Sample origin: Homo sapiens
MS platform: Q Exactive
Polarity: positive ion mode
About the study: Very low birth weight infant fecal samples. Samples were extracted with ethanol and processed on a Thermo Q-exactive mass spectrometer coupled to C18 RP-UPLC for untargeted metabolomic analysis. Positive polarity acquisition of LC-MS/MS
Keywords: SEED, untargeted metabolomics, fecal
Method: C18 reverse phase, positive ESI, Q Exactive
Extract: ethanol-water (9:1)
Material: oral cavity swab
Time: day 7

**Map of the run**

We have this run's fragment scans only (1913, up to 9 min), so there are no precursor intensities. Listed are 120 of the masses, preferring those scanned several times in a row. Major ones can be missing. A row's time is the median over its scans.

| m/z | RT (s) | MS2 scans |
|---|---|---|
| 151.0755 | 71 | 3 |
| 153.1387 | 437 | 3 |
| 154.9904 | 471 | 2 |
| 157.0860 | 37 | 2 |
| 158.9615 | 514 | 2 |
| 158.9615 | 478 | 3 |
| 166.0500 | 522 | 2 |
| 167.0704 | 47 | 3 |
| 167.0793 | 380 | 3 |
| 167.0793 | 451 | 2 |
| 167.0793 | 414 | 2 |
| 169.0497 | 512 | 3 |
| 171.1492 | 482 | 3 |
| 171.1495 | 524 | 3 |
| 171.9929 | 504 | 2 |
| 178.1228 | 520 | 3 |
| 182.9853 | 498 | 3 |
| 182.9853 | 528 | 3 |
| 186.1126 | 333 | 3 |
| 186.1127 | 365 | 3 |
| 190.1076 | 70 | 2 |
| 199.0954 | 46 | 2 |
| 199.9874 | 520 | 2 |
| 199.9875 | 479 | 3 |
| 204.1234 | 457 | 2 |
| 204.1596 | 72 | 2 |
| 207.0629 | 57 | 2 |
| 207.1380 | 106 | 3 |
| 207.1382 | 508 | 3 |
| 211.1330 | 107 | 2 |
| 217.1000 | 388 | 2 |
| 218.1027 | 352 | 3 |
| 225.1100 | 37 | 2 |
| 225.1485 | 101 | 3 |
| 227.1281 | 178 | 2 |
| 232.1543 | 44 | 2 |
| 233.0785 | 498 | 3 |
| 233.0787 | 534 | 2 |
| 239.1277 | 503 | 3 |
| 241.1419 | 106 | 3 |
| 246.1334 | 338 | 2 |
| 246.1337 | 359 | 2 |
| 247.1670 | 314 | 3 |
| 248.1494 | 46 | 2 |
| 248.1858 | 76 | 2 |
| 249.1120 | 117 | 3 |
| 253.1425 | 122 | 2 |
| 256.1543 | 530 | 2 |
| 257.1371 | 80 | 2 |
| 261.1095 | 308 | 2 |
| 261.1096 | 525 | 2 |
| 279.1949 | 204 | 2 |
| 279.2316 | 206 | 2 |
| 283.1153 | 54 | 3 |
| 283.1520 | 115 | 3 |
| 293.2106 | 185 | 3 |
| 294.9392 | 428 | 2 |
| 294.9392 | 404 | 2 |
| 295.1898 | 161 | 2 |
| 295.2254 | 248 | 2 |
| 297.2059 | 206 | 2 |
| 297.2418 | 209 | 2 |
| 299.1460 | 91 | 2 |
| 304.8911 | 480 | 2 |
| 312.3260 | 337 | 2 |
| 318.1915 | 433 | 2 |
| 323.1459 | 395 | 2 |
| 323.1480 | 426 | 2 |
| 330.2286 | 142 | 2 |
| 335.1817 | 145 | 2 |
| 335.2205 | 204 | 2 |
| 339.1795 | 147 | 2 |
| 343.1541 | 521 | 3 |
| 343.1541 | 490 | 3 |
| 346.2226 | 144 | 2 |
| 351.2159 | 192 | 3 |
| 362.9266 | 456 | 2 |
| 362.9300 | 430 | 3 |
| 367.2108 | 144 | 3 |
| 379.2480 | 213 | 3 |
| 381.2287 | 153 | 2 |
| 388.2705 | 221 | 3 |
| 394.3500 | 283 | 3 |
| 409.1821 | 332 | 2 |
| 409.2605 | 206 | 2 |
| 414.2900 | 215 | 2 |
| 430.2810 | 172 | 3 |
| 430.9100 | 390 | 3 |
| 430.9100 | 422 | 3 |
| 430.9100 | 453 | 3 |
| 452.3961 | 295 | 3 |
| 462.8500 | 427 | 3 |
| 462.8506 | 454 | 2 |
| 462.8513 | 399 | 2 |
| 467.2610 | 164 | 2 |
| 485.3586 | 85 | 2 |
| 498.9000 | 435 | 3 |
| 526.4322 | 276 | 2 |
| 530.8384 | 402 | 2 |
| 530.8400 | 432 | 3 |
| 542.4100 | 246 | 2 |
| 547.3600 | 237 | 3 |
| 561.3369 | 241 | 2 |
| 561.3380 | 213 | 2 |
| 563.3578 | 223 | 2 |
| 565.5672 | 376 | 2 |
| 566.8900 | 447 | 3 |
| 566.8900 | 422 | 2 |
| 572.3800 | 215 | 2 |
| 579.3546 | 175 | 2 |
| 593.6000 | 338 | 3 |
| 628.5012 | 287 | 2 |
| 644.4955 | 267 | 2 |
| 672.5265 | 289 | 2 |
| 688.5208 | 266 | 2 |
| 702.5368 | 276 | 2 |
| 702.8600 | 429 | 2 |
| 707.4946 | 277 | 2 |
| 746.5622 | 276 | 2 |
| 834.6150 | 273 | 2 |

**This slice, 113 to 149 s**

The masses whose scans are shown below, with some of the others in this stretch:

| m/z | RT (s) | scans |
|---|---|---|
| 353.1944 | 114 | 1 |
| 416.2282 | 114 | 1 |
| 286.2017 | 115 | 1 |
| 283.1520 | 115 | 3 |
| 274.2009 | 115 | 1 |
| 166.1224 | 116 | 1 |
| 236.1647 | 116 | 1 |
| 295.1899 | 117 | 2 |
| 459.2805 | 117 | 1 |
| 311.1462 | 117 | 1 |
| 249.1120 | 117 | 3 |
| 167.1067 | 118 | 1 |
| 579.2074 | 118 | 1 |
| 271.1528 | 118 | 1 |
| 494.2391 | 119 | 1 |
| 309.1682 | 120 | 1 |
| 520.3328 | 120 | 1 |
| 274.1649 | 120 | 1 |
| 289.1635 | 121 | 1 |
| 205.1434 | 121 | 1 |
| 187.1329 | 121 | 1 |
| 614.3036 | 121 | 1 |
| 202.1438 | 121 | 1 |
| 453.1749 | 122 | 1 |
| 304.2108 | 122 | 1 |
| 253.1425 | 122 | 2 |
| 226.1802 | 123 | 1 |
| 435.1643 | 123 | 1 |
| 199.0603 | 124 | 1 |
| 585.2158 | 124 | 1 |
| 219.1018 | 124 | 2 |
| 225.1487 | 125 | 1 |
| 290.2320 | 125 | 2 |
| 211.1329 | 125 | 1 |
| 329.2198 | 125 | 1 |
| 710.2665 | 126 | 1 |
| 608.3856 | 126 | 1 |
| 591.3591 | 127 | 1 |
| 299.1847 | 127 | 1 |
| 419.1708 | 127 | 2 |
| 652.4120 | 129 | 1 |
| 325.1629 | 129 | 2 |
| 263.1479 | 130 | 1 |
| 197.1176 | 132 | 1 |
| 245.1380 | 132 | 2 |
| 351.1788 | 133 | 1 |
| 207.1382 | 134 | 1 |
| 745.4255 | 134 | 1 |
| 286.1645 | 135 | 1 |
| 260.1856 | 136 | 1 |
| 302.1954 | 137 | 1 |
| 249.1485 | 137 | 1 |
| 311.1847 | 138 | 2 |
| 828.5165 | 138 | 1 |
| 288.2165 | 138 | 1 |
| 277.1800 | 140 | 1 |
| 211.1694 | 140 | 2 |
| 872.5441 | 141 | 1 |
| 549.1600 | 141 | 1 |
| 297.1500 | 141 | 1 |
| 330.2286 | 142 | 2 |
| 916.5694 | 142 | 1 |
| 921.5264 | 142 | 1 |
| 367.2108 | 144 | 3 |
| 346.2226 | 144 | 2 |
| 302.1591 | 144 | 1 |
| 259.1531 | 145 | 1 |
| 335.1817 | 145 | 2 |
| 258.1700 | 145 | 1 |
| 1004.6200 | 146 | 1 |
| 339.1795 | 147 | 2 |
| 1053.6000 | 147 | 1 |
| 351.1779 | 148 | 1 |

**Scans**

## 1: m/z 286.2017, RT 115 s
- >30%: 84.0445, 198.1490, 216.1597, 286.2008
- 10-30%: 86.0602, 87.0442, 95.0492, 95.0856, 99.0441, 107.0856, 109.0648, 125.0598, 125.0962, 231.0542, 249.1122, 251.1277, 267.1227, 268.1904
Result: The ion is C15H28NO4+. (p = 0.99).
Peaks:
- 84.0445 C4H6NO+
- 86.0602 C4H8NO+
- 87.0442 C4H7O2+ loss of C11H21NO2
- 95.0492 C6H7O+ loss of C9H21NO3
- 95.0856 C7H11+ loss of C8H17NO4
- 99.0441 C5H7O2+ loss of C10H21NO2
- 107.0856 C8H11+ loss of C7H17NO4
- 109.0648 C7H9O+ loss of C8H19NO3
- 125.0598 C7H9O2+ loss of C8H19NO2
- 198.1490 C11H20NO2+ loss of C4H8O2
- 216.1597 C11H22NO3+ loss of C4H6O
- 268.1904 C15H26NO3+ loss of H2O
- 286.2008 precursor

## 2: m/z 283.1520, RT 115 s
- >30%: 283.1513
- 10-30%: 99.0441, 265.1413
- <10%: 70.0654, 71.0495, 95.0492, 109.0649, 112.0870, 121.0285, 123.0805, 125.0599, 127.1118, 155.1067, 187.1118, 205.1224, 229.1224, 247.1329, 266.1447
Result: Mass differences fit H2O to 265.1413. By mass alone: 155.1067 C9H15O2+, 127.1118 C8H15O+, 112.0870 C5H10N3+, 99.0441 C5H7O2+, 71.0495 C4H7O+, 70.0654 C4H8N+.

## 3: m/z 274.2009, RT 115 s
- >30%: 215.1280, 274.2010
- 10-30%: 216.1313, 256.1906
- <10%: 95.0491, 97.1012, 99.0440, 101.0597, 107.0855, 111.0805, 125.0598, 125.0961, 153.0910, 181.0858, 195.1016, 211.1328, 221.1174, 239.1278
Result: Likely formula C14H28NO4 ([M]+, ion C14H28NO4+). (p = 0.84).
Structure candidates for C14H28NO4 [M]+, most likely first:
- 2-(8-carboxyoctanoyloxy)ethyl-trimethylazanium, C[N+](C)(C)CCOC(=O)CCCCCCCC(=O)O (in silico) 0.11
- other 0.89
Peaks:
- 95.0491 C6H7O+
- 97.1012 C7H13+ loss of C7H15NO4
- 99.0440 C5H7O2+ loss of C9H21NO2
- 101.0597 C5H9O2+ loss of C9H19NO2
- 107.0855 C8H11+
- 111.0805 C7H11O+ loss of C7H17NO3
- 125.0598 C7H9O2+
- 211.1328 C12H19O3+
- 215.1280 C11H19O4+ loss of C3H9N
- 256.1906 C14H26NO3+ loss of H2O
- 274.2010 precursor

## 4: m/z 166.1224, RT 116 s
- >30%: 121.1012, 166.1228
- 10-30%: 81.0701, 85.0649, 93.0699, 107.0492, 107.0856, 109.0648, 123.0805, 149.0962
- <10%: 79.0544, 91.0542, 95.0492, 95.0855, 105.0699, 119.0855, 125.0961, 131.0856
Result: The ion is C10H16NO+. (p = 1.00).
Peaks:
- 79.0544 C6H7+ loss of C4H9NO
- 81.0701 C6H9+ loss of C4H7NO
- 85.0649 C5H9O+ loss of C5H7N
- 91.0542 C7H7+ loss of C3H9NO
- 93.0699 C7H9+ loss of C3H7NO
- 95.0492 C6H7O+ loss of C4H9N
- 95.0855 C7H11+ loss of C3H5NO
- 105.0699 C8H9+ loss of C2H7NO
- 107.0492 C7H7O+ loss of C3H9N
- 107.0856 C8H11+ loss of C2H5NO
- 109.0648 C7H9O+ loss of C3H7N
- 119.0855 C9H11+ loss of CH5NO
- 121.1012 C9H13+ loss of CH3NO
- 131.0856 C10H11+ loss of H2O + NH3
- 149.0962 C10H13O+ loss of NH3
- 166.1228 precursor

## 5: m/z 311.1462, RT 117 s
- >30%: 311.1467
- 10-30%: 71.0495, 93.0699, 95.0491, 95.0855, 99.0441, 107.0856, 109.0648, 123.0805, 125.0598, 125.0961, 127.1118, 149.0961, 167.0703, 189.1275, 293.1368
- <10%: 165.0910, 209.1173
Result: The ion is C14H24NaO6+. (p = 0.93).
Peaks:
- 71.0495 C4H7O+
- 93.0699 C7H9+
- 95.0491 C6H7O+
- 95.0855 C7H11+
- 99.0441 C5H7O2+
- 107.0856 C8H11+
- 109.0648 C7H9O+
- 125.0598 C7H9O2+ loss of C7H15NaO4
- 127.1118 C8H15O+ loss of C6H9NaO5
- 149.0961 C10H13O+
- 165.0910 C10H13O2+
- 167.0703 C9H11O3+
- 189.1275 C13H17O+
- 209.1173 C12H17O3+
- 293.1368 C14H22NaO5+ loss of H2O
- 311.1467 precursor

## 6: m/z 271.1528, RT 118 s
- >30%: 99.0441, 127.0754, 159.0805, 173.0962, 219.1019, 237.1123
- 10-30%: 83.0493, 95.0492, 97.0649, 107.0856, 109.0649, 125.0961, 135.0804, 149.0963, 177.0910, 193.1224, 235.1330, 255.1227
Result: The ion is C14H23O5+. (p = 0.91).
Peaks:
- 83.0493 C5H7O+ loss of C9H16O4
- 95.0492 C6H7O+ loss of C8H16O4
- 97.0649 C6H9O+ loss of C8H14O4
- 99.0441 C5H7O2+ loss of C9H16O3
- 107.0856 C8H11+ loss of C6H12O5
- 109.0649 C7H9O+ loss of C7H14O4
- 127.0754 C7H11O2+ loss of C7H12O3
- 149.0963 C10H13O+ loss of C4H10O4
- 159.0805 C11H11O+
- 173.0962 C12H13O+
- 177.0910 C11H13O2+
- 193.1224 C12H17O2+ loss of C2H6O3
- 219.1019 C13H15O3+
- 235.1330 C14H19O3+ loss of 2 H2O
- 237.1123 C13H17O4+
- 255.1227 C13H19O5+ loss of CH4

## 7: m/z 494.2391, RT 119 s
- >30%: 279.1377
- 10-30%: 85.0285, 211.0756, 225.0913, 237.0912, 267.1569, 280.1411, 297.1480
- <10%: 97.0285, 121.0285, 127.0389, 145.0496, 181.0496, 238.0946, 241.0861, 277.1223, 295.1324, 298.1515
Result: Likely formula C25H32O9 ([M+NH4]+, ion C25H36NO9+).

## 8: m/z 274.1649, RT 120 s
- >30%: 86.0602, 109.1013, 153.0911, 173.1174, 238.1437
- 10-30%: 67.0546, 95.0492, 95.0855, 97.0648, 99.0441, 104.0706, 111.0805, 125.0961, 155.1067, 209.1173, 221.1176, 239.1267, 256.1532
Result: The ion is C13H24NO5+. (p = 0.99).
Peaks:
- 67.0546 C5H7+
- 86.0602 C4H8NO+ loss of C9H16O4
- 95.0492 C6H7O+ loss of C7H17NO4
- 95.0855 C7H11+ loss of C6H13NO5
- 97.0648 C6H9O+ loss of C7H15NO4
- 99.0441 C5H7O2+ loss of C8H17NO3
- 104.0706 C4H10NO2+ loss of C9H14O3
- 109.1013 C8H13+ loss of C5H11NO5
- 111.0805 C7H11O+ loss of C6H13NO4
- 153.0911 C9H13O2+ loss of C4H11NO3
- 155.1067 C9H15O2+ loss of C4H9NO3
- 173.1174 C9H17O3+ loss of C4H7NO2
- 209.1173 C12H17O3+
- 221.1176 C13H17O3+ loss of 2 H2O + NH3
- 238.1437 C13H20NO3+ loss of 2 H2O
- 256.1532 C13H22NO4+ loss of H2O

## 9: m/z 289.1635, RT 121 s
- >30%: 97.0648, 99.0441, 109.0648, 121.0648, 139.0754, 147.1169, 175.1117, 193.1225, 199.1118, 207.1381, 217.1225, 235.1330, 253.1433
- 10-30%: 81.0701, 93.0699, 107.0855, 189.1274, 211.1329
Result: Likely formula C14H24O6 ([M+H]+, ion C14H25O6+). (p = 0.98).
Structure candidates for C14H24O6 [M+H]+, most likely first:
- 3,10-dihydroxy-4,9-dimethyldodec-6-enedioic acid, CC(CC=CCC(C)C(O)CC(=O)O)C(O)CC(=O)O 0.30
- other 0.70
Peaks:
- 81.0701 C6H9+
- 93.0699 C7H9+ loss of C7H16O6
- 97.0648 C6H9O+ loss of C8H16O5
- 99.0441 C5H7O2+ loss of C9H18O4
- 107.0855 C8H11+ loss of C6H14O6
- 109.0648 C7H9O+ loss of C7H16O5
- 121.0648 C8H9O+
- 139.0754 C8H11O2+ loss of C6H14O4
- 147.1169 C11H15+
- 175.1117 C12H15O+
- 189.1274 C13H17O+
- 193.1225 C12H17O2+
- 199.1118 C14H15O+
- 207.1381 C13H19O2+
- 211.1329 C12H19O3+ loss of C2H6O3
- 217.1225 C14H17O2+
- 235.1330 C14H19O3+ loss of 3 H2O
- 253.1433 C14H21O4+ loss of 2 H2O

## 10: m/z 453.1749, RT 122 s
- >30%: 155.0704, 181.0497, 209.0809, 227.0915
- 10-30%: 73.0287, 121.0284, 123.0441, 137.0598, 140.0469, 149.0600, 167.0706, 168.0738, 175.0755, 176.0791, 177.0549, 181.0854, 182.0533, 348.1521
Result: The ion is C22H29O10+. (p = 1.00). Class: Organooxygen compounds.
Peaks:
- 73.0287 C3H5O2+
- 121.0284 C7H5O2+
- 123.0441 C7H7O2+
- 137.0598 C8H9O2+
- 140.0469 C7H8O3+•
- 149.0600 C9H9O2+
- 155.0704 C8H11O3+
- 167.0706 C9H11O3+
- 175.0755 C11H11O2+
- 177.0549 C10H9O3+
- 181.0497 C9H9O4+
- 181.0854 C10H13O3+
- 209.0809 C11H13O4+
- 227.0915 C11H15O5+

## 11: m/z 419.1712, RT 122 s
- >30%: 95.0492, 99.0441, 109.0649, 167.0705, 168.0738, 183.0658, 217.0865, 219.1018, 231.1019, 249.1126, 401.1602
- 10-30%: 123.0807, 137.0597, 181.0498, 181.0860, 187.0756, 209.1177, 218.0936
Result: Likely formula C22H26O8 ([M+H]+, ion C22H27O8+). (p = 0.87).
Structure candidates for C22H26O8 [M+H]+, most likely first:
- syringaresinol, COc1cc(C2OCC3C(c4cc(OC)c(O)c(OC)c4)OCC23)cc(OC)c1O 0.33
- other 0.67
Peaks:
- 95.0492 C6H7O+
- 99.0441 C5H7O2+
- 109.0649 C7H9O+
- 137.0597 C8H9O2+
- 167.0705 C9H11O3+
- 181.0498 C9H9O4+
- 181.0860 C10H13O3+
- 183.0658 C9H11O4+
- 187.0756 C12H11O2+
- 209.1177 C12H17O3+
- 217.0865 C13H13O3+
- 218.0936 C13H14O3+•
- 219.1018 C13H15O3+
- 231.1019 C14H15O3+ loss of C8H12O5
- 249.1126 C14H17O4+ loss of C8H10O4
- 401.1602 C22H25O7+ loss of H2O

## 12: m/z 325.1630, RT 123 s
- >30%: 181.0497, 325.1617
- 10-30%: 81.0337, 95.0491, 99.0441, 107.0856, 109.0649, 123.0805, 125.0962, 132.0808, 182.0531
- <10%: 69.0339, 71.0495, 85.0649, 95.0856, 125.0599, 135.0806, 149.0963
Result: Best ion formula, uncertain: C15H26NaO6+.

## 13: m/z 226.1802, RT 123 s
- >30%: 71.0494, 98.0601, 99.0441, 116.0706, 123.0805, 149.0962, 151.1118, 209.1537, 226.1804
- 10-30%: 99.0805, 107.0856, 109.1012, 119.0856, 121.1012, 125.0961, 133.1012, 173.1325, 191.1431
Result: The ion is C13H24NO2+. (p = 0.96).
Peaks:
- 71.0494 C4H7O+ loss of C9H17NO
- 99.0441 C5H7O2+ loss of C8H17N
- 99.0805 C6H11O+ loss of C7H13NO
- 107.0856 C8H11+ loss of C5H13NO2
- 109.1012 C8H13+ loss of C5H11NO2
- 119.0856 C9H11+
- 121.1012 C9H13+ loss of C4H11NO2
- 133.1012 C10H13+
- 149.0962 C10H13O+
- 151.1118 C10H15O+ loss of C3H9NO
- 173.1325 C13H17+ loss of 2 H2O + NH3
- 191.1431 C13H19O+ loss of H2O + NH3
- 209.1537 C13H21O2+ loss of NH3
- 226.1804 precursor

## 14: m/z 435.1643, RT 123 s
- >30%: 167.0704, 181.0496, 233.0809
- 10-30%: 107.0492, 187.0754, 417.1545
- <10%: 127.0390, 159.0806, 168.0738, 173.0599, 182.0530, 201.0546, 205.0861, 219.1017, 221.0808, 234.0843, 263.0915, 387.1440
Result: Likely formula C22H26O9 ([M+H]+, ion C22H27O9+). (p = 0.99). Class: Furanoid lignans.
Structure candidates for C22H26O9 [M+H]+, most likely first:
- Ciwujiatone, COc1cc(C(=O)C2COC(c3cc(OC)c(O)c(OC)c3)C2CO)cc(OC)c1O 0.45
- COc1cc(C2OCC3C2COC3(O)c2cc(OC)c(O)c(OC)c2)cc(OC)c1O (in silico) 0.03
- other 0.52
Peaks:
- 107.0492 C7H7O+
- 127.0390 C6H7O3+
- 167.0704 C9H11O3+
- 173.0599 C11H9O2+
- 181.0496 C9H9O4+
- 187.0754 C12H11O2+
- 201.0546 C12H9O3+
- 205.0861 C12H13O3+
- 219.1017 C13H15O3+
- 221.0808 C12H13O4+
- 233.0809 C13H13O4+
- 263.0915 C14H15O5+ loss of C8H12O4
- 387.1440 C21H23O7+ loss of CH4O2
- 417.1545 C22H25O8+ loss of H2O

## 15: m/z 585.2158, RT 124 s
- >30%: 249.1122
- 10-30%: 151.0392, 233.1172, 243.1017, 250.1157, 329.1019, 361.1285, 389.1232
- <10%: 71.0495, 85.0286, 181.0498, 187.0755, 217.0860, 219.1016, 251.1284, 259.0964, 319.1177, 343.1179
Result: By mass alone: 85.0286 C4H5O2+. Formula candidates: C22H37N2O16+ 0.31.

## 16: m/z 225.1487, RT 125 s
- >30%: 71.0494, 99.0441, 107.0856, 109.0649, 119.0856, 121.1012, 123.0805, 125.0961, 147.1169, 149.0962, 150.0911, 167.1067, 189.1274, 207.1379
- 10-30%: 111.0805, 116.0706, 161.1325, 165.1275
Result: Likely formula C13H20O3 ([M+H]+, ion C13H21O3+). (p = 0.89).
Peaks:
- 71.0494 C4H7O+ loss of C9H14O2
- 99.0441 C5H7O2+ loss of C8H14O
- 107.0856 C8H11+ loss of C5H10O3
- 109.0649 C7H9O+ loss of C6H12O2
- 111.0805 C7H11O+ loss of C6H10O2
- 119.0856 C9H11+ loss of C4H10O3
- 121.1012 C9H13+ loss of C4H8O3
- 147.1169 C11H15+ loss of C2H6O3
- 149.0962 C10H13O+ loss of C3H8O2
- 161.1325 C12H17+ loss of CH2O2 + H2O
- 165.1275 C11H17O+ loss of C2H4O2
- 167.1067 C10H15O2+ loss of C3H6O
- 189.1274 C13H17O+ loss of 2 H2O
- 207.1379 C13H19O2+ loss of H2O

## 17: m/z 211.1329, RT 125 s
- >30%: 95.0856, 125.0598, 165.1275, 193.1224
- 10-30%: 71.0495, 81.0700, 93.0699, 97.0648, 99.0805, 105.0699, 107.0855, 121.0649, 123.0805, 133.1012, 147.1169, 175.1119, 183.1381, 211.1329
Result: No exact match. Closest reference: 2-(6-hydroxy-6-methyloctyl)-2H-furan-5-one, CCC(C)(O)CCCCCC1C=CC(=O)O1 ([M+H-H2O]+ 209.1536), shifted by +1.9793 (+O -CH2). Ion formula C12H19O3+. Treat the relationship as a lead only.
Peaks:
- 71.0495 C4H7O+ loss of C8H12O2
- 81.0700 C6H9+ loss of C6H10O3
- 93.0699 C7H9+ loss of C5H10O3
- 95.0856 C7H11+ loss of C5H8O3
- 97.0648 C6H9O+ loss of C6H10O2
- 99.0805 C6H11O+ loss of C6H8O2
- 105.0699 C8H9+ loss of C4H10O3
- 107.0855 C8H11+ loss of C4H8O3
- 121.0649 C8H9O+ loss of C4H10O2
- 125.0598 C7H9O2+ loss of C5H10O
- 133.1012 C10H13+ loss of C2H6O3
- 147.1169 C11H15+ loss of CH2O2 + H2O
- 165.1275 C11H17O+ loss of CH2O2
- 175.1119 C12H15O+ loss of 2 H2O
- 193.1224 C12H17O2+ loss of H2O
- 211.1329 precursor

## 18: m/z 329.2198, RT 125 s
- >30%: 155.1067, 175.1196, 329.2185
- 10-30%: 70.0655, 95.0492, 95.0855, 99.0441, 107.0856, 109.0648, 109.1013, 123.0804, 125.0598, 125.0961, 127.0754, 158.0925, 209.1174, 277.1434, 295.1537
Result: Likely formula C15H28N4O4 ([M+H]+, ion C15H29N4O4+). (p = 0.85). Class: Carboxylic acids and derivatives. A better scan would help confirm this.
Peaks:
- 70.0655 C4H8N+
- 95.0492 C6H7O+
- 95.0855 C7H11+
- 99.0441 C5H7O2+
- 107.0856 C8H11+
- 109.0648 C7H9O+
- 109.1013 C8H13+
- 125.0598 C7H9O2+
- 127.0754 C7H11O2+
- 155.1067 C9H15O2+ loss of C6H14N4O2
- 158.0925 C6H12N3O2+ loss of C9H17NO2
- 175.1196 C6H15N4O2+ loss of C9H14O2
- 209.1174 C12H17O3+ loss of C3H12N4O
- 329.2185 precursor

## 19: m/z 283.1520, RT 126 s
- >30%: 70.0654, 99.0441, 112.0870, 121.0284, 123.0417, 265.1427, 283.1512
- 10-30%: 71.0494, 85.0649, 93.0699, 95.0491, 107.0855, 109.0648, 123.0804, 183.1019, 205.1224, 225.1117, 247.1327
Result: Mass differences fit H2O to 265.1427. By mass alone: 112.0870 C5H10N3+, 107.0855 C8H11+, 99.0441 C5H7O2+, 93.0699 C7H9+, 85.0649 C5H9O+, 71.0494 C4H7O+, 70.0654 C4H8N+.

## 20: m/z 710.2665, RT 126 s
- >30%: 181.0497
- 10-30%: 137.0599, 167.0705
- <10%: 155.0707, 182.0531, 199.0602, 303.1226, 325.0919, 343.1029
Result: Likely formula C33H40O16 ([M+NH4]+, ion C33H44NO16+). (p = 0.99). Class: Tannins.
Peaks:
- 137.0599 C8H9O2+
- 167.0705 C9H11O3+
- 181.0497 C9H9O4+
- 199.0602 C9H11O5+
- 325.0919 C15H17O8+
- 343.1029 C15H19O9+

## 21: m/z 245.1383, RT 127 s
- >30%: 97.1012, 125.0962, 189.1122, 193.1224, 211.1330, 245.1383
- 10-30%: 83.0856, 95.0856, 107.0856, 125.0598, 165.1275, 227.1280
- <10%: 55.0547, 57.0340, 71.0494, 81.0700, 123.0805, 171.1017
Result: The ion is C12H21O5+. (p = 1.00).
Peaks:
- 55.0547 C4H7+ loss of C8H14O5
- 57.0340 C3H5O+ loss of C9H16O4
- 71.0494 C4H7O+ loss of C8H14O4
- 81.0700 C6H9+ loss of C6H12O5
- 83.0856 C6H11+ loss of C6H10O5
- 95.0856 C7H11+ loss of C5H10O5
- 97.1012 C7H13+ loss of C5H8O5
- 107.0856 C8H11+ loss of C4H10O5
- 125.0598 C7H9O2+ loss of C5H12O3
- 165.1275 C11H17O+ loss of CH4O4
- 171.1017 C9H15O3+ loss of C3H6O2
- 189.1122 C9H17O4+ loss of C3H4O
- 227.1280 C12H19O4+ loss of H2O
- 245.1383 precursor

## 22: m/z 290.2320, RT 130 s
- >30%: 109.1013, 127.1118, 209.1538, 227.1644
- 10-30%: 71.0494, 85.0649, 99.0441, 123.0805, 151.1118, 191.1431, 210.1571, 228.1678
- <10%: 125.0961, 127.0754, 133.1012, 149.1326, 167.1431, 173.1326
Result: Likely formula C15H28O4 ([M+NH4]+, ion C15H32NO4+). (p = 0.85).
Peaks:
- 71.0494 C4H7O+
- 85.0649 C5H9O+
- 99.0441 C5H7O2+
- 109.1013 C8H13+
- 127.0754 C7H11O2+
- 127.1118 C8H15O+ loss of C7H17NO3
- 133.1012 C10H13+
- 149.1326 C11H17+
- 151.1118 C10H15O+
- 173.1326 C13H17+
- 191.1431 C13H19O+
- 209.1538 C13H21O2+
- 227.1644 C13H23O3+

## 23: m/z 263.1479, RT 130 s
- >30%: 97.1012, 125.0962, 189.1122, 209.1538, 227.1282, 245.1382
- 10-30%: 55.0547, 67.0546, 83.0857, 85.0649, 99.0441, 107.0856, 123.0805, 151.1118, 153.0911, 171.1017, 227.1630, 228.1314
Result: [M+H]+ of C12H22O6. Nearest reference: MG 9:1;O2; the fit is partial. Class: monoacylglycerol.
Peaks:
- 55.0547 C4H7+
- 67.0546 C5H7+ loss of C7H16O6
- 83.0857 C6H11+ loss of C6H12O6
- 97.1012 C7H13+ loss of C5H10O6
- 107.0856 C8H11+
- 153.0911 C9H13O2+
- 171.1017 C9H15O3+ loss of C3H8O3
- 189.1122 C9H17O4+ loss of C3H6O2
- 227.1282 C12H19O4+ loss of 2 H2O
- 245.1382 C12H21O5+ loss of H2O

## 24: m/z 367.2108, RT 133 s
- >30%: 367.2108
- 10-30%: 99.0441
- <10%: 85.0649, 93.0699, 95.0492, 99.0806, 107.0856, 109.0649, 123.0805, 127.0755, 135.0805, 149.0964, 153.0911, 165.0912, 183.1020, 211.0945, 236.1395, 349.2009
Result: Likely formula C18H32O6 ([M+Na]+, ion C18H32NaO6+). A better scan would help confirm this. (p = 0.84).
Peaks:
- 85.0649 C5H9O+
- 93.0699 C7H9+
- 95.0492 C6H7O+
- 99.0441 C5H7O2+
- 99.0806 C6H11O+
- 107.0856 C8H11+
- 109.0649 C7H9O+
- 127.0755 C7H11O2+
- 149.0964 C10H13O+
- 153.0911 C9H13O2+
- 165.0912 C10H13O2+
- 183.1020 C10H15O3+ loss of C8H17NaO3
- 211.0945 C9H16NaO4+ loss of C9H16O2
- 367.2108 precursor

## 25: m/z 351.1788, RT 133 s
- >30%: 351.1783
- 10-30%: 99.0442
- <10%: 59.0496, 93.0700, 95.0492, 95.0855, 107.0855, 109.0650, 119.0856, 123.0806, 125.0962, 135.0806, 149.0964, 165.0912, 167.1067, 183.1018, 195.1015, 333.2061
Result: Best ion formula, uncertain: C17H28NaO6+. A better scan would help confirm this. (p = 0.67).
Peaks:
- 59.0496 C3H7O+
- 93.0700 C7H9+
- 95.0492 C6H7O+
- 95.0855 C7H11+
- 99.0442 C5H7O2+
- 107.0855 C8H11+
- 109.0650 C7H9O+
- 119.0856 C9H11+
- 149.0964 C10H13O+
- 165.0912 C10H13O2+ loss of C7H15NaO4
- 167.1067 C10H15O2+ loss of C7H13NaO4
- 183.1018 C10H15O3+ loss of C7H13NaO3
- 195.1015 C11H15O3+ loss of C6H13NaO3
- 351.1783 precursor

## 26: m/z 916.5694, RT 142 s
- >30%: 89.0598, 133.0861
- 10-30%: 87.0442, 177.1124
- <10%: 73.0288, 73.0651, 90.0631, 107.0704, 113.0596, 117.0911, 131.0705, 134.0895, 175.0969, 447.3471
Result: Likely OCCOCCOCCOCCOCCOCCOCCOCCOCCOCCOCCOCCOCCOCCOCCOCCOCCOCCOCCOCCO (C40H82O21, [M+NH4]+). (p = 0.77). Class: Organooxygen compounds.
Structure candidates for C40H82O21 [M+NH4]+, most likely first:
- OCCOCCOCCOCCOCCOCCOCCOCCOCCOCCOCCOCCOCCOCCOCCOCCOCCOCCOCCOCCO 0.77
- other 0.23
Peaks:
- 87.0442 C4H7O2+
- 89.0598 C4H9O2+ from *CCOCCO
- 131.0705 C6H11O3+
- 133.0861 C6H13O3+ from *CCOCCOCCO
- 177.1124 C8H17O4+ from *CCOCCOCCOCCO

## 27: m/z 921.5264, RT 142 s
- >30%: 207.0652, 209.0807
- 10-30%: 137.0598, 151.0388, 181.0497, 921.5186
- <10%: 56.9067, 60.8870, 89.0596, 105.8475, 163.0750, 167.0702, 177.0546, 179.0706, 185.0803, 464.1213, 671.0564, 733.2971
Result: Comes out with scan 26, and together they fit one molecule, C40H82O21, as [M+NH4]+ there and [M+Na]+ here. Likely OCCOCCOCCOCCOCCOCCOCCOCCOCCOCCOCCOCCOCCOCCOCCOCCOCCOCCOCCOCCO (C40H82O21, [M+Na]+). (p = 0.72). Class: Organooxygen compounds. This ion alone may not settle the call.
Peaks:
- 89.0596 C4H9O2+ from *CCOCCO
- 137.0598 C8H9O2+
- 151.0388 C8H7O3+
- 163.0750 C10H11O2+
- 167.0702 C9H11O3+
- 177.0546 C10H9O3+
- 179.0706 C10H11O3+
- 181.0497 C9H9O4+
- 185.0803 C9H13O4+
- 207.0652 C11H11O4+
- 209.0807 C11H13O4+
- 921.5186 precursor

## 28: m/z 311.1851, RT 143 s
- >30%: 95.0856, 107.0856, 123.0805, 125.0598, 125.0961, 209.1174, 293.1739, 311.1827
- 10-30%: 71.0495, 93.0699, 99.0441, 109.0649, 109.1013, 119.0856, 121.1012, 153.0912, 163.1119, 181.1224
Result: Best ion formula, uncertain: C17H27O5+. A better scan would help confirm this. (p = 0.78).
Peaks:
- 71.0495 C4H7O+
- 93.0699 C7H9+
- 95.0856 C7H11+
- 99.0441 C5H7O2+
- 107.0856 C8H11+
- 109.0649 C7H9O+
- 109.1013 C8H13+
- 119.0856 C9H11+ loss of C8H16O5
- 121.1012 C9H13+ loss of C8H14O5
- 125.0598 C7H9O2+ loss of C10H18O3
- 153.0912 C9H13O2+ loss of C8H14O3
- 163.1119 C11H15O+ loss of C6H12O4
- 181.1224 C11H17O2+ loss of C6H10O3
- 209.1174 C12H17O3+ loss of C5H10O2
- 293.1739 C17H25O4+ loss of H2O
- 311.1827 precursor

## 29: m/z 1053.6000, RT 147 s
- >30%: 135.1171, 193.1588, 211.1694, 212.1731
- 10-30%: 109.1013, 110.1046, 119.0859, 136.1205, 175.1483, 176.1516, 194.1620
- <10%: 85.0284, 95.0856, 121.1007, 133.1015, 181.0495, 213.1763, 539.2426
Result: Tentatively OCCOCCOCCOCCOCCOCCOCCOCCOCCOCCOCCOCCOCCOCCOCCOCCOCCOCCOCCOCCOCCOCCOCCO (C46H94O24, [M+Na]+). This ion alone may not settle the call. (p = 0.59).
Peaks:
- 85.0284 C4H5O2+
- 95.0856 C7H11+
- 109.1013 C8H13+
- 119.0859 C9H11+
- 121.1007 C9H13+
- 133.1015 C10H13+
- 135.1171 C10H15+
- 175.1483 C13H19+
- 181.0495 C9H9O4+
- 193.1588 C13H21O+
- 211.1694 C13H23O2+

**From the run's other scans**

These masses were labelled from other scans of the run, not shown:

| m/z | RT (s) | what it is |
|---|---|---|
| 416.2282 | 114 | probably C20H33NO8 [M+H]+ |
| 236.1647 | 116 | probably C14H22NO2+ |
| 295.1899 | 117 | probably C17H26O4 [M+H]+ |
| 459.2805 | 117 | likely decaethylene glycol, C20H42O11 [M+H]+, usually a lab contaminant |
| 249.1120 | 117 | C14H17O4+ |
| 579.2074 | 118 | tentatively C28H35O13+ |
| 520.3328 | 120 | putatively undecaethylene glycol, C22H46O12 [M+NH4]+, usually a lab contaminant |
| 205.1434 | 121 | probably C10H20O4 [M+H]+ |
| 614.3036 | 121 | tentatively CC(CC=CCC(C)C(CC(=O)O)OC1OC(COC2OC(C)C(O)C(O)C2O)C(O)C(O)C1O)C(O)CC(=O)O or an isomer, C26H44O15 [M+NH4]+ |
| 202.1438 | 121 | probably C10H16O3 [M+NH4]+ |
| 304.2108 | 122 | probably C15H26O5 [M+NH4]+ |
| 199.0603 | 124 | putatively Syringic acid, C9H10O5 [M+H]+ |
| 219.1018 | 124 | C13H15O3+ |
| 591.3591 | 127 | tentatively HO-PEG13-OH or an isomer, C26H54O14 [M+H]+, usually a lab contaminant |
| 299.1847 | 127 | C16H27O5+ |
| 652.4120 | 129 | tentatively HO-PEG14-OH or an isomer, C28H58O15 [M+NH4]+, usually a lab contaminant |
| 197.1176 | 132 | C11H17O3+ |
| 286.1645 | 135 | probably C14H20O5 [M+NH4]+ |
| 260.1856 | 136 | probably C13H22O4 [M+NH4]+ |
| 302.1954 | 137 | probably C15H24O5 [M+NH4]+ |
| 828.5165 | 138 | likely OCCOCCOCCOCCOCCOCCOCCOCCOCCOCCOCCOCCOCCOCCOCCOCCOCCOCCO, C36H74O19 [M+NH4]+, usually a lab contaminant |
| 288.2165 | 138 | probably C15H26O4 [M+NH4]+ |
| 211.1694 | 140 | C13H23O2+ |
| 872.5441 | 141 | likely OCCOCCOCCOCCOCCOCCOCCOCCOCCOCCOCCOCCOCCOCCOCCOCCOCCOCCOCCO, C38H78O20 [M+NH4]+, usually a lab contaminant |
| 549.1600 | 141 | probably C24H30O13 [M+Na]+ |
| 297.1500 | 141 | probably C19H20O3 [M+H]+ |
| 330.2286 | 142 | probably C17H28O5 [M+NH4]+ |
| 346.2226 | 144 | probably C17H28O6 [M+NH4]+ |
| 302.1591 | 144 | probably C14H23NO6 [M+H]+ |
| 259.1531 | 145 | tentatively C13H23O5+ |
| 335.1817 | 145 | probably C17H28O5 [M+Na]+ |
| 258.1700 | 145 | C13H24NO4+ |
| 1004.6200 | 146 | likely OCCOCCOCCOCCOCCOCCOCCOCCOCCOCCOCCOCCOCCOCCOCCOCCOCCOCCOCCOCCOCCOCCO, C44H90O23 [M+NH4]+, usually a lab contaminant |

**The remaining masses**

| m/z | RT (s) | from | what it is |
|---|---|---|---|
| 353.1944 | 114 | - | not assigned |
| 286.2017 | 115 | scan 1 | C15H28NO4+ |
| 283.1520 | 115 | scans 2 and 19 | not assigned |
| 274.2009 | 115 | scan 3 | probably C14H28NO4 [M]+ |
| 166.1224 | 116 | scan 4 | C10H16NO+ |
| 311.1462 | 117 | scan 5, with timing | probably [M+Na]+ of the molecule that gives 289.1635 (C14H24O6) |
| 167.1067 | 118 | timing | probably [M+H-H2O]+ of the molecule that gives 202.1438 (C10H16O3) |
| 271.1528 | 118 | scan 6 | C14H23O5+ |
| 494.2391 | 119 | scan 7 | probably C25H32O9 [M+NH4]+ |
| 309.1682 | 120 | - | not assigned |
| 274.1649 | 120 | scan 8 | C13H24NO5+ |
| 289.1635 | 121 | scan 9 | probably C14H24O6 [M+H]+ |
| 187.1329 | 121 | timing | probably [M+H-H2O]+ of the molecule that gives 205.1434 (C10H20O4) |
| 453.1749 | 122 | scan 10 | C22H29O10+ |
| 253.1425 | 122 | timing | probably [M+H-2H2O]+ of the molecule that gives 289.1635 (C14H24O6) |
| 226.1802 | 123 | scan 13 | C13H24NO2+ |
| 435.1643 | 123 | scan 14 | probably C22H26O9 [M+H]+ |
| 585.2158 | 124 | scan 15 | not assigned |
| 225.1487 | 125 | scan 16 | probably C13H20O3 [M+H]+ |
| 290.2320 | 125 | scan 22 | probably C15H28O4 [M+NH4]+ |
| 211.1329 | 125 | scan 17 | C12H19O3+ |
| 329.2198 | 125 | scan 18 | probably C15H28N4O4 [M+H]+ |
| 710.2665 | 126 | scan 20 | probably C33H40O16 [M+NH4]+ |
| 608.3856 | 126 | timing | probably [M+NH4]+ of the molecule that gives 591.3591 (tentatively HO-PEG13-OH or an isomer), usually a lab contaminant |
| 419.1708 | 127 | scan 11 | probably C22H26O8 [M+H]+ |
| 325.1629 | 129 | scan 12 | tentatively C15H26NaO6+ |
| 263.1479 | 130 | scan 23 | tentatively MG 9:1;O2 or an isomer, C12H22O6 [M+H]+ |
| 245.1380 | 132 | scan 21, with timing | probably [M+H-H2O]+ of the molecule that gives 263.1479 (tentatively MG 9:1;O2 or an isomer) |
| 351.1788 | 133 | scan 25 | tentatively C17H28NaO6+ |
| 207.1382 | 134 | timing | probably [M+H-2H2O]+ of the molecule that gives 260.1856 (C13H22O4) |
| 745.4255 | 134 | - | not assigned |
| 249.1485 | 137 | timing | probably [M+H-2H2O]+ of the molecule that gives 302.1954 (C15H24O5) |
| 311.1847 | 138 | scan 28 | tentatively C17H27O5+ |
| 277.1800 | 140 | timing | probably [M+H-2H2O]+ of the molecule that gives 330.2286 (C17H28O5) |
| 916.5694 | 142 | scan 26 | likely OCCOCCOCCOCCOCCOCCOCCOCCOCCOCCOCCOCCOCCOCCOCCOCCOCCOCCOCCOCCO, C40H82O21 [M+NH4]+, usually a lab contaminant |
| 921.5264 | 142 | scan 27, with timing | probably [M+Na]+ of the molecule that gives 916.5694 (C40H82O21), usually a lab contaminant |
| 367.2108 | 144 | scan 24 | probably C18H32O6 [M+Na]+ |
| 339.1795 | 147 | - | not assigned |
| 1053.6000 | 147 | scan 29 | tentatively OCCOCCOCCOCCOCCOCCOCCOCCOCCOCCOCCOCCOCCOCCOCCOCCOCCOCCOCCOCCOCCOCCOCCO, C46H94O24 [M+Na]+, usually a lab contaminant |
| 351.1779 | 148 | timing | probably [M+Na]+ of the molecule that gives 346.2226 (C17H28O6) |

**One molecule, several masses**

- At 121 s, 3 masses probably come from one molecule, C14H24O6: 289.1635 [M+H]+, 311.1462 [M+Na]+ and 253.1425 [M+H-2H2O]+.
- At 121 s, 2 masses probably come from one molecule, C10H20O4: 205.1434 [M+H]+ and 187.1329 [M+H-H2O]+.
- At 121 s, 2 masses probably come from one molecule, C10H16O3: 202.1438 [M+NH4]+ and 167.1067 [M+H-H2O]+.
- At 127 s, 2 masses probably come from one molecule, tentatively HO-PEG13-OH or an isomer (C26H54O14), usually a lab contaminant: 591.3591 [M+H]+ and 608.3856 [M+NH4]+.
- At 130 s, 2 masses probably come from one molecule, tentatively MG 9:1;O2 or an isomer (C12H22O6): 263.1479 [M+H]+ and 245.1380 [M+H-H2O]+.
- At 136 s, 2 masses probably come from one molecule, C13H22O4: 260.1856 [M+NH4]+ and 207.1382 [M+H-2H2O]+.
- At 137 s, 2 masses probably come from one molecule, C15H24O5: 302.1954 [M+NH4]+ and 249.1485 [M+H-2H2O]+.
- At 142 s, 2 masses probably come from one molecule, C17H28O5: 330.2286 [M+NH4]+ and 277.1800 [M+H-2H2O]+.
- At 142 s, 2 masses probably come from one molecule, likely OCCOCCOCCOCCOCCOCCOCCOCCOCCOCCOCCOCCOCCOCCOCCOCCOCCOCCOCCOCCO (C40H82O21), usually a lab contaminant: 916.5694 [M+NH4]+ and 921.5264 [M+Na]+.
- At 144 s, 2 masses probably come from one molecule, C17H28O6: 346.2226 [M+NH4]+ and 351.1779 [M+Na]+.